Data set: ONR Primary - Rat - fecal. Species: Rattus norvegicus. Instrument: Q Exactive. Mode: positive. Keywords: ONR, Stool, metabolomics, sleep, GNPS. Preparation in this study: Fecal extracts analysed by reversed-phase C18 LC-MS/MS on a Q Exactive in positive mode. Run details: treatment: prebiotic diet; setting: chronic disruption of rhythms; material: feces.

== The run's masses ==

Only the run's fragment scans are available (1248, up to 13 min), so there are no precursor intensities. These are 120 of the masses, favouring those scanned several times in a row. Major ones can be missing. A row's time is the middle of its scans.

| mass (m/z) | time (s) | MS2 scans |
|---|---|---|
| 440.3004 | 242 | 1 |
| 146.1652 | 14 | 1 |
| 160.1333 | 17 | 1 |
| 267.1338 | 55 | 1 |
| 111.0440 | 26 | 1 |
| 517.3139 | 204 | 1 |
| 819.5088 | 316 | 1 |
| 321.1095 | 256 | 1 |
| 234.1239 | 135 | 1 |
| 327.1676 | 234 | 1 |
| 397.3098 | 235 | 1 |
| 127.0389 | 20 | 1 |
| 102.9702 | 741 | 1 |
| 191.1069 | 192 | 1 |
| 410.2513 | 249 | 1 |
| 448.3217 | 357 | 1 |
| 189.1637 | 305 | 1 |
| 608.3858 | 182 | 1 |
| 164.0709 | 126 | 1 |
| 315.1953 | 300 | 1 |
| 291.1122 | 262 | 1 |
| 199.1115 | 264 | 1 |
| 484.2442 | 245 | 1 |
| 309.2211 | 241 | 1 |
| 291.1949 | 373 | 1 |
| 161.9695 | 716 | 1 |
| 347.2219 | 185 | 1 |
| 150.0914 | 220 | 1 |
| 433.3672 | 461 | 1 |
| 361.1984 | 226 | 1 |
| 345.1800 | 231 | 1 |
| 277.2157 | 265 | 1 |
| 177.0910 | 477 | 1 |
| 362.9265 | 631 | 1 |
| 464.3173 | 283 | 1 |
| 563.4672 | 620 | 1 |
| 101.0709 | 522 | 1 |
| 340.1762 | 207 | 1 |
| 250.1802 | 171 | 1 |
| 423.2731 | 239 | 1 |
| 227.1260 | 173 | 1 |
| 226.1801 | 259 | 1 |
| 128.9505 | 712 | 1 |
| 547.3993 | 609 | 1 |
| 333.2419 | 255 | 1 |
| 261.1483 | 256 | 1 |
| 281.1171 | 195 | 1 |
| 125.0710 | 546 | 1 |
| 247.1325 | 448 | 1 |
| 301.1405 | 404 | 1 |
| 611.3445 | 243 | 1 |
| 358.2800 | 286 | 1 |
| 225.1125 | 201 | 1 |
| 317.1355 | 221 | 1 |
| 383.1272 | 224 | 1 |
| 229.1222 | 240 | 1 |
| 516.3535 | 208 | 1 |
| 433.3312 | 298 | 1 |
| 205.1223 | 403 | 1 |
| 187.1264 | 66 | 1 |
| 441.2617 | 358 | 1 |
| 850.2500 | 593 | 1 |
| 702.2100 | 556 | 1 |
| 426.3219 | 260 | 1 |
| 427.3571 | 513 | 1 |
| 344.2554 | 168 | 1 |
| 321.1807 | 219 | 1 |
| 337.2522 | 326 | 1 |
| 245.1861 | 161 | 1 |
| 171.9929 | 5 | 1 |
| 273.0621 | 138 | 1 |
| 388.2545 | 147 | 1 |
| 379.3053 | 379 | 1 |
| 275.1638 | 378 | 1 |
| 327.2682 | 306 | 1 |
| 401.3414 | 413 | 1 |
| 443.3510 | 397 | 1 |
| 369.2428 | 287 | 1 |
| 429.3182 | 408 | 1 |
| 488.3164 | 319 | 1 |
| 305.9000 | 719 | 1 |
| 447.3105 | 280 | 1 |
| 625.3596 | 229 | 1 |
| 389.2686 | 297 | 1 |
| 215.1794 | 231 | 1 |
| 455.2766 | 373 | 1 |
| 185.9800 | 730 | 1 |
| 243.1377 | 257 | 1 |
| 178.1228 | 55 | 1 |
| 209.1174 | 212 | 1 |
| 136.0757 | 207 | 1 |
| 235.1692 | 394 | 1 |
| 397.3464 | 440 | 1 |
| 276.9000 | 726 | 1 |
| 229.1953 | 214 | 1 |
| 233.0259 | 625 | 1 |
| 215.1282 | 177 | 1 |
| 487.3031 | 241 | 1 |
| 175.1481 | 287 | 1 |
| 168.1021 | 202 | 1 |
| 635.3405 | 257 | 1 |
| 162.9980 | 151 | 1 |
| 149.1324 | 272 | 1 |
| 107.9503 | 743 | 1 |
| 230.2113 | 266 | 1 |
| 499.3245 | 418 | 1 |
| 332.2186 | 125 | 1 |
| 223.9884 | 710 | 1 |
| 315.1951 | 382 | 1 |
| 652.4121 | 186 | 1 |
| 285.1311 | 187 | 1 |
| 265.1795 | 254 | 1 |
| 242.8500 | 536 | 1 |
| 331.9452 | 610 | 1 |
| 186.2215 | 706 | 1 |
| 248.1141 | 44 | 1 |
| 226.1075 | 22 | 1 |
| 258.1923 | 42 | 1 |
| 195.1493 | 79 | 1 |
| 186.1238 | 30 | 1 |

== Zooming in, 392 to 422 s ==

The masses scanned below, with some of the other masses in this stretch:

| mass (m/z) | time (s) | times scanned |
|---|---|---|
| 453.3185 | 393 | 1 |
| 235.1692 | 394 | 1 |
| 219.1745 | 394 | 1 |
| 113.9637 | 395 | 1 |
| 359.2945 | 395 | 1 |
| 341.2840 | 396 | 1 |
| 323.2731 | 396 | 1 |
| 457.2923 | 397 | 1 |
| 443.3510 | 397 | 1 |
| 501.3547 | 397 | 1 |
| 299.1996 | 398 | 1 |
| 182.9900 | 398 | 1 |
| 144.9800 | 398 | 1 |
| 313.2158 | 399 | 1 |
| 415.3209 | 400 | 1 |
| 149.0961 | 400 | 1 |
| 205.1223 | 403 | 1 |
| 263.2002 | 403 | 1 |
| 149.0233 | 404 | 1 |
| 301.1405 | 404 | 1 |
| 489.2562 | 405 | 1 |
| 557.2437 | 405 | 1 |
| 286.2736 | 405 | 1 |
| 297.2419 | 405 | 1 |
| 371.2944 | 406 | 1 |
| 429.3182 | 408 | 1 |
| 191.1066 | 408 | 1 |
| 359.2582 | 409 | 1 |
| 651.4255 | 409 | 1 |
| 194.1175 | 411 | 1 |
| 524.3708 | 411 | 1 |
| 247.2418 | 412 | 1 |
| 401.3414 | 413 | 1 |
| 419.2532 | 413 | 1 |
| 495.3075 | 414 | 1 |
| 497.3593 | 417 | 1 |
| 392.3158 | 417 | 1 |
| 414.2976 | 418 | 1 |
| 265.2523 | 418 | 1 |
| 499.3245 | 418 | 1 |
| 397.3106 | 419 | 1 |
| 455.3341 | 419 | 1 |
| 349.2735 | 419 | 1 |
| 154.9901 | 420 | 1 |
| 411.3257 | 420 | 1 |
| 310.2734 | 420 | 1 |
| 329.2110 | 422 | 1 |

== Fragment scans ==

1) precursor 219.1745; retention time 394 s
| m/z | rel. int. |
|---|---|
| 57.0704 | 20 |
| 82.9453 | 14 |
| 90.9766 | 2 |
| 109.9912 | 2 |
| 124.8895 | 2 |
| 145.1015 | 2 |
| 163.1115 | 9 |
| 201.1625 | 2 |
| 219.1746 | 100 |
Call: The ion is C15H23O+. A better scan would help confirm this.
Fragment ions:
219.1746 C15H23O+ (precursor)
163.1115 C11H15O+ (loss of C4H8)
145.1015 C11H13+ (loss of C4H10O)
57.0704 C4H9+
Chance of each structure for C15H22O [M+H]+:
0.11 3,5-Di-tert-butylbenzaldehyde, CC(C)(C)c1cc(C=O)cc(C(C)(C)C)c1
0.89 something else

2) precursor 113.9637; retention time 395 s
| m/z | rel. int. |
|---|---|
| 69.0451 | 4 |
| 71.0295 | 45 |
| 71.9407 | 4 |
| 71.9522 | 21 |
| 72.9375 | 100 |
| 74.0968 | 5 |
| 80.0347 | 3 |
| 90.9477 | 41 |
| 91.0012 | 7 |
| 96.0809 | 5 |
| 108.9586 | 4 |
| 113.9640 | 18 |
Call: Probably not a sample metabolite as such: iron adduct ion, FeC2H4NO+.

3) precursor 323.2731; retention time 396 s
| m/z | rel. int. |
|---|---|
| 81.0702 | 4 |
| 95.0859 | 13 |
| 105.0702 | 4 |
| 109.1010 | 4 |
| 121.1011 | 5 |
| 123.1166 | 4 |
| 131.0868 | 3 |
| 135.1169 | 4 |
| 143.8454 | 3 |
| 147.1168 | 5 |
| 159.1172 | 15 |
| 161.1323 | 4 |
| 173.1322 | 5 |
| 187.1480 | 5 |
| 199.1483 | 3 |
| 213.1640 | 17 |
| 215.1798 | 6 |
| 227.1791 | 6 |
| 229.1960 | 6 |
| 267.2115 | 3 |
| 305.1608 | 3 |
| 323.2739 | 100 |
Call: Ion formula probably C24H35+.
Fragment ions:
323.2739 C24H35+ (precursor)
267.2115 C20H27+ (loss of C4H8)
229.1960 C17H25+ (loss of C7H10)
227.1791 C17H23+ (loss of C7H12)
215.1798 C16H23+
213.1640 C16H21+
199.1483 C15H19+
187.1480 C14H19+
173.1322 C13H17+
161.1323 C12H17+
159.1172 C12H15+
147.1168 C11H15+
135.1169 C10H15+
123.1166 C9H15+
121.1011 C9H13+
109.1010 C8H13+
105.0702 C8H9+
95.0859 C7H11+
81.0702 C6H9+

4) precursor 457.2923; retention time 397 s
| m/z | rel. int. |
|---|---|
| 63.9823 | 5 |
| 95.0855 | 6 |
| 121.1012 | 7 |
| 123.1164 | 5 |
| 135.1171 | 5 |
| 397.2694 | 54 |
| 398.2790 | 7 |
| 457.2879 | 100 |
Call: By mass alone: 135.1171 C10H15+, 123.1164 C9H15+, 121.1012 C9H13+, 95.0855 C7H11+.

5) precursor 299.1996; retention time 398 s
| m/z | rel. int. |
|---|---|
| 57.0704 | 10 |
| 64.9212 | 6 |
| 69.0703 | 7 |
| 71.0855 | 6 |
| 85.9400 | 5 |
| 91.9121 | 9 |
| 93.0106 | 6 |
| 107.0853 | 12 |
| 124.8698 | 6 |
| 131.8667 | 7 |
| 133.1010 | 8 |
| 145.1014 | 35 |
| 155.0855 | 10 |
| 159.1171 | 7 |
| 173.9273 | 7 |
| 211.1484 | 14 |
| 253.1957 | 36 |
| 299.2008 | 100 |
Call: Ion formula probably C20H27O2+.
Fragment ions:
299.2008 C20H27O2+ (precursor)
253.1957 C19H25+ (loss of CH2O2)
211.1484 C16H19+ (loss of C4H8O2)
159.1171 C12H15+
155.0855 C12H11+
145.1014 C11H13+
133.1010 C10H13+
107.0853 C8H11+
71.0855 C5H11+
69.0703 C5H9+
57.0704 C4H9+

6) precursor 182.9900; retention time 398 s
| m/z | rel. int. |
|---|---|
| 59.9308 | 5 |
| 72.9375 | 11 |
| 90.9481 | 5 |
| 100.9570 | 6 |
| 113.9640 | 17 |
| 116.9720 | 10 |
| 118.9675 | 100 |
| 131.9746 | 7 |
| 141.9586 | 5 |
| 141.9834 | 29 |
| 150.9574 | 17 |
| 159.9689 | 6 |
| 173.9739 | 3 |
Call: Reads as inorganic or metal-containing ion.

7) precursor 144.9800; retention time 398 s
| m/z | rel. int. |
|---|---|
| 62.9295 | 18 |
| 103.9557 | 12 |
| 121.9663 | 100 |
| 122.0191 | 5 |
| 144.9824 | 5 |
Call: Reads as inorganic or metal-containing ion. A better scan would help confirm this.

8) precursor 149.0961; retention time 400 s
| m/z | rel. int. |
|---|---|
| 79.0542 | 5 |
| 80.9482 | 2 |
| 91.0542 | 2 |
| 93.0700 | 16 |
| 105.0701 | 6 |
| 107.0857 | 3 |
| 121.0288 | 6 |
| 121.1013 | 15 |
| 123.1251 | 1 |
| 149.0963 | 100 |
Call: Likely formula C10H12O ([M+H]+, ion C10H13O+).
Fragment ions:
149.0963 C10H13O+ (precursor)
121.1013 C9H13+ (loss of CO)
107.0857 C8H11+ (loss of C2H2O)
105.0701 C8H9+ (loss of C2H4O)
93.0700 C7H9+ (loss of C3H4O)
91.0542 C7H7+ (loss of C3H6O)
79.0542 C6H7+ (loss of C4H6O)
Chance of each structure for C10H12O [M+H]+:
0.10 Mesitaldehyde, Cc1cc(C)c(C=O)c(C)c1
0.03 Cuminaldehyde, CC(C)c1ccc(C=O)cc1
0.03 2,4,5-trimethylbenzaldehyde, Cc1cc(C)c(C=O)cc1C
0.84 something else

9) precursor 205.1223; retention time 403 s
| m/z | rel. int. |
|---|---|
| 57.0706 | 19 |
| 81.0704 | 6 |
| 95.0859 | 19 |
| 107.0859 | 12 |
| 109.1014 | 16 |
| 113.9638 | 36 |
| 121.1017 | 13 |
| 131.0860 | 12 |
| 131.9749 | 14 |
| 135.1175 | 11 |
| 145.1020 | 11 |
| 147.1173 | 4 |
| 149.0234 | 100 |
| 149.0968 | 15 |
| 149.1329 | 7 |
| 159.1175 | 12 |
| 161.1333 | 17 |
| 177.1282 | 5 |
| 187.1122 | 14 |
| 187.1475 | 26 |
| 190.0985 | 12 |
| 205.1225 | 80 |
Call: Ion formula probably C13H17O2+.
Fragment ions:
205.1225 C13H17O2+ (precursor)
190.0985 C12H14O2+•
187.1122 C13H15O+ (loss of H2O)
177.1282 C12H17O+ (loss of CO)
161.1333 C12H17+ (loss of CO2)
159.1175 C12H15+ (loss of CH2O2)
149.1329 C11H17+ (loss of C2O2)
149.0968 C10H13O+ (loss of C3H4O)
147.1173 C11H15+ (loss of C2H2O2)
145.1020 C11H13+ (loss of C2H4O2)
135.1175 C10H15+ (loss of C3H2O2)
131.0860 C10H11+ (loss of C3H6O2)
121.1017 C9H13+ (loss of C4H4O2)
109.1014 C8H13+ (loss of C5H4O2)
107.0859 C8H11+ (loss of C5H6O2)
95.0859 C7H11+
81.0704 C6H9+
57.0706 C4H9+

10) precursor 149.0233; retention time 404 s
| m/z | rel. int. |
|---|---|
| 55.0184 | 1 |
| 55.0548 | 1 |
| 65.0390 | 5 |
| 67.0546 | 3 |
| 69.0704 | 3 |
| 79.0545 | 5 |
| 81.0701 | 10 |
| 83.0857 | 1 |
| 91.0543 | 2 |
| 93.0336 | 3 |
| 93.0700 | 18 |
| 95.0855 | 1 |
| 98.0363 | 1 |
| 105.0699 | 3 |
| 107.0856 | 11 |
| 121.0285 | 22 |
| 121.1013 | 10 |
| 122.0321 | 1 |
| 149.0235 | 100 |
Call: The ion is C8H5O3+.

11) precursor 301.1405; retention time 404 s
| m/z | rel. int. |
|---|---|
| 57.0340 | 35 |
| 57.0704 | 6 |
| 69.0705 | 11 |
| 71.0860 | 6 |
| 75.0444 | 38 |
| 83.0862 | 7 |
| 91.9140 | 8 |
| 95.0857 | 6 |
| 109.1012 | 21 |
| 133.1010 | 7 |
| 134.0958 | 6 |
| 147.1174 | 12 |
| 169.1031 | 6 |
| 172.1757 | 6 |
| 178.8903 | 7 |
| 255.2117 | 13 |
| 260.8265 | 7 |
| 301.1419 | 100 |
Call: Ion formula probably C16H22NaO4+. A better scan would help confirm this.
Fragment ions:
301.1419 C16H22NaO4+ (precursor)
147.1174 C11H15+
133.1010 C10H13+
109.1012 C8H13+
95.0857 C7H11+
83.0862 C6H11+
75.0444 C3H7O2+
71.0860 C5H11+
69.0705 C5H9+
57.0704 C4H9+
57.0340 C3H5O+

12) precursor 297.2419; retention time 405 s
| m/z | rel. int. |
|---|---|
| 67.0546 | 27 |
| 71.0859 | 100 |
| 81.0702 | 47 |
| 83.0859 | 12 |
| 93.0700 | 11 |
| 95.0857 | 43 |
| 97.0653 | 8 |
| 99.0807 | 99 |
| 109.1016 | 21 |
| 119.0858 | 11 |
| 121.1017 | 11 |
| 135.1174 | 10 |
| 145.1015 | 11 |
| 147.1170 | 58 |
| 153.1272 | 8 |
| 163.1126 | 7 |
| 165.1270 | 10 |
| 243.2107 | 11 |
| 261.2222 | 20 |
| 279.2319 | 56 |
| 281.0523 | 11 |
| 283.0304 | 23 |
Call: Tentatively the lipid FA 18:2;O (C18H32O3, [M+H]+).
Fragment ions:
279.2319 C18H31O2+ (loss of H2O)
261.2222 C18H29O+ (loss of 2 H2O)
243.2107 C18H27+ (loss of 3 H2O)
165.1270 C11H17O+
163.1126 C11H15O+
153.1272 C10H17O+
147.1170 C11H15+
145.1015 C11H13+
135.1174 C10H15+
121.1017 C9H13+
119.0858 C9H11+
109.1016 C8H13+
99.0807 C6H11O+
97.0653 C6H9O+
95.0857 C7H11+
93.0700 C7H9+
83.0859 C6H11+
81.0702 C6H9+
71.0859 C5H11+
67.0546 C5H7+

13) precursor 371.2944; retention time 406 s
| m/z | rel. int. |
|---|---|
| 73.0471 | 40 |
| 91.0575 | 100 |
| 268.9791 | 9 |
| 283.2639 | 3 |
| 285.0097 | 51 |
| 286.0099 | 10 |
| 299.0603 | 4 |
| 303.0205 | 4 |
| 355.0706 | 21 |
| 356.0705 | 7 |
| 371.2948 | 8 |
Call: Reads as siloxane background ion.

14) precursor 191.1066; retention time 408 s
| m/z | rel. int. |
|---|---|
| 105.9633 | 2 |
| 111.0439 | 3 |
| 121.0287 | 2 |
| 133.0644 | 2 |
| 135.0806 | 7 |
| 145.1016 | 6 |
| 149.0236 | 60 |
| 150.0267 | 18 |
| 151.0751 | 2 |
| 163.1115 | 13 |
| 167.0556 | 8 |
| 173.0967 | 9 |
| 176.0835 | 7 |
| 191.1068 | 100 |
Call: The ion is C12H15O2+. A better scan would help confirm this.

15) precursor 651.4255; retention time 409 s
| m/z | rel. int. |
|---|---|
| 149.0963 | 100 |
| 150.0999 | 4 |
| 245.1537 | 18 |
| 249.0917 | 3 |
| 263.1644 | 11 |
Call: Ranked ion formulas (unconfirmed): C40H59O7+ 0.77. Top candidate: [M+H]+ of C40H58O7. Assuming C40H59O7+: fragment formulas: 263.1644 C16H23O3+, 245.1537 C16H21O2+, 149.0963 C10H13O+.

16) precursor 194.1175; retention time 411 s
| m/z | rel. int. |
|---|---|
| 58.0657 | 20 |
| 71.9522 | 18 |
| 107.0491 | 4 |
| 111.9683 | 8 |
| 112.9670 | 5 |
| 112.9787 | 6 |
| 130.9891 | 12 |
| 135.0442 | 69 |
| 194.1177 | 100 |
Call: Likely formula C11H16NO2 ([M]+, ion C11H16NO2+).
Fragment ions:
194.1177 C11H16NO2+ (precursor)
135.0442 C8H7O2+ (loss of C3H9N)
107.0491 C7H7O+ (loss of C4H9NO)
58.0657 C3H8N+
Chance of each structure for C11H16NO2 [M]+:
0.48 (4-carboxyphenyl)methyl-trimethylazanium, C[N+](C)(C)Cc1ccc(C(=O)O)cc1
0.03 (3-carboxyphenyl)methyl-trimethylazanium, C[N+](C)(C)Cc1cccc(C(=O)O)c1
0.49 something else

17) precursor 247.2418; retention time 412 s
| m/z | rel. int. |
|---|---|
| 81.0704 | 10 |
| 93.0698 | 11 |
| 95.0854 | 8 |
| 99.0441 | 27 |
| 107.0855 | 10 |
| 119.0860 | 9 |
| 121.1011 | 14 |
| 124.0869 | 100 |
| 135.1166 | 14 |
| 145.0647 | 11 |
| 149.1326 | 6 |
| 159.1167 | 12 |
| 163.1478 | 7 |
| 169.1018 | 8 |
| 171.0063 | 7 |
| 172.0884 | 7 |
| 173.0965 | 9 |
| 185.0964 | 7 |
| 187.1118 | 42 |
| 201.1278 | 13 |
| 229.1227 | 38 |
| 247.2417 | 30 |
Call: The ion is C18H31+. A better scan would help confirm this. Much of the strong signal is not assigned to this ion.

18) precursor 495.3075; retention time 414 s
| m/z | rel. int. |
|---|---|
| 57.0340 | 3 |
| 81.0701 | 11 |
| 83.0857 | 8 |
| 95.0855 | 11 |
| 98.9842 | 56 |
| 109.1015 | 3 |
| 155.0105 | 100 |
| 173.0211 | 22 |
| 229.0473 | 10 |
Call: Likely formula C24H47O8P ([M+H]+, ion C24H48O8P+). Likely class: Glycerophospholipids.
Fragment ions:
229.0473 C6H14O7P+
173.0211 C3H10O6P+
155.0105 C3H8O5P+
98.9842 H4O4P+
95.0855 C7H11+
83.0857 C6H11+
81.0701 C6H9+

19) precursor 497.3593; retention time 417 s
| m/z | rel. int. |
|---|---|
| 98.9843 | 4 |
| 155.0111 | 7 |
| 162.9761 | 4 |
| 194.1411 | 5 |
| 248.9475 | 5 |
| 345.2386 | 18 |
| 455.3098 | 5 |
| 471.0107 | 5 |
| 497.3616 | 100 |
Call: Ion formula probably C30H50NaO4+. A better scan would help confirm this.

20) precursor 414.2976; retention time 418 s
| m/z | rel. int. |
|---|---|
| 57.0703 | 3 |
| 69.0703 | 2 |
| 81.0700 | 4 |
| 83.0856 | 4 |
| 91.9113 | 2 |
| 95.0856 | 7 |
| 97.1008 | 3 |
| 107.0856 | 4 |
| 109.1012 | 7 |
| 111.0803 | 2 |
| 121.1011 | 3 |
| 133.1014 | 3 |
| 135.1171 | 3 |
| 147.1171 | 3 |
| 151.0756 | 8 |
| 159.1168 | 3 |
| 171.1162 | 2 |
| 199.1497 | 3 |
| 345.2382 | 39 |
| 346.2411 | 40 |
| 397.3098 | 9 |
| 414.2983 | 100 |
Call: The ion is C24H41NNaO3+. This ion alone may not settle the call.

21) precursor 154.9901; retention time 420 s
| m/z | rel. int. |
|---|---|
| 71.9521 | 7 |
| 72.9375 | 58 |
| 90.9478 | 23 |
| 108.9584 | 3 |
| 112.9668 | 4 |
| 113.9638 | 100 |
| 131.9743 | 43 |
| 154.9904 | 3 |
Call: Reads as inorganic or metal-containing ion.

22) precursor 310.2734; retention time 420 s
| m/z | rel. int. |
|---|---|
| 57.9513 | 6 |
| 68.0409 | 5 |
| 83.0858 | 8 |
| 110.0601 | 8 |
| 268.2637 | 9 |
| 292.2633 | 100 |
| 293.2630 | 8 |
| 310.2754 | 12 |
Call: The ion is C19H36NO2+.
Fragment ions:
310.2754 C19H36NO2+ (precursor)
292.2633 C19H34NO+ (loss of H2O)
268.2637 C17H34NO+ (loss of C2H2O)
110.0601 C6H8NO+
83.0858 C6H11+

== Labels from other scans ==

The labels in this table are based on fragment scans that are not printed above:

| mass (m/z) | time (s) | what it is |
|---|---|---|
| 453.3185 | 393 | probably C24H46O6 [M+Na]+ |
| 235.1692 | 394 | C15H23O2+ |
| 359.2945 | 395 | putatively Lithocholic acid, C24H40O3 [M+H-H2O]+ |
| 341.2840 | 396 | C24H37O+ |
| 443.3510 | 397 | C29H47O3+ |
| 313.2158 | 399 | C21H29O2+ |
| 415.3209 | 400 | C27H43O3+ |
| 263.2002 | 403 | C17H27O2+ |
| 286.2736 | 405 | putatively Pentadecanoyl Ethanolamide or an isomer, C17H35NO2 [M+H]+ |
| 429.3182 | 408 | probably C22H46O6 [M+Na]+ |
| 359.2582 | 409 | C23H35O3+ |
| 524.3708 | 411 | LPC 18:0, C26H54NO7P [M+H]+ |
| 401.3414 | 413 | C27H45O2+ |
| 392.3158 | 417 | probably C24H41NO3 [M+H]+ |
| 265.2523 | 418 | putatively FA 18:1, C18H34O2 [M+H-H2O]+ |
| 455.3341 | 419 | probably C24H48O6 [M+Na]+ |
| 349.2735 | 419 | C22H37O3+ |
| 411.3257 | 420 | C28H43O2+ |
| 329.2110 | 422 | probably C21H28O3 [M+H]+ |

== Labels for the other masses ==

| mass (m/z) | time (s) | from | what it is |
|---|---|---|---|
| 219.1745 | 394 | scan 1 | probably C15H23O+ |
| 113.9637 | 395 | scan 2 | probably an iron adduct ion |
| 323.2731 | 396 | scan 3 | tentatively C24H35+ |
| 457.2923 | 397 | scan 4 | not assigned |
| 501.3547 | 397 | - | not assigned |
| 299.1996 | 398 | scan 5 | tentatively C20H27O2+ |
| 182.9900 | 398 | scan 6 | probably an inorganic or metal-containing ion |
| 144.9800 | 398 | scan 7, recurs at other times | probably an inorganic or metal-containing ion (perhaps background, or a peak's tail) |
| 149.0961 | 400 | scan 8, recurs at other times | probably C10H12O [M+H]+ (perhaps background, or a peak's tail) |
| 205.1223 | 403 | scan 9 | tentatively C13H17O2+ |
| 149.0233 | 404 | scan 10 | probably C8H5O3+ |
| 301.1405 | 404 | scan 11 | tentatively C16H22NaO4+ |
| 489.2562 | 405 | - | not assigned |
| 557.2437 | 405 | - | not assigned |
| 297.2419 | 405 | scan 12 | tentatively FA 18:2;O, C18H32O3 [M+H]+ |
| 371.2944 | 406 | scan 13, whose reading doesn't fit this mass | not assigned |
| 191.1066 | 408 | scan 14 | probably C12H15O2+ |
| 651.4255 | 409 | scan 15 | not assigned |
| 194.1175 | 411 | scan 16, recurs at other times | probably C11H16NO2 [M]+ (perhaps background, or a peak's tail) |
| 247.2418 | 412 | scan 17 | probably C18H31+ (the spectrum may be mixed) |
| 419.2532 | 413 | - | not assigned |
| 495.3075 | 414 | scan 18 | probably C24H47O8P [M+H]+ |
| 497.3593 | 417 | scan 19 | tentatively C30H50NaO4+ |
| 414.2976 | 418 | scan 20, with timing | probably [M+Na]+ of the molecule that gives 392.3158 (C24H41NO3) |
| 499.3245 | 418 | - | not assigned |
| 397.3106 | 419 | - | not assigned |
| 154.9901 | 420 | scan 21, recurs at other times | probably an inorganic or metal-containing ion (perhaps background, or a peak's tail) |
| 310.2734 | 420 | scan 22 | C19H36NO2+ |

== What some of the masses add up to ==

- At 417 s, 2 masses probably come from one molecule, C24H41NO3: 392.3158 [M+H]+ and 414.2976 [M+Na]+.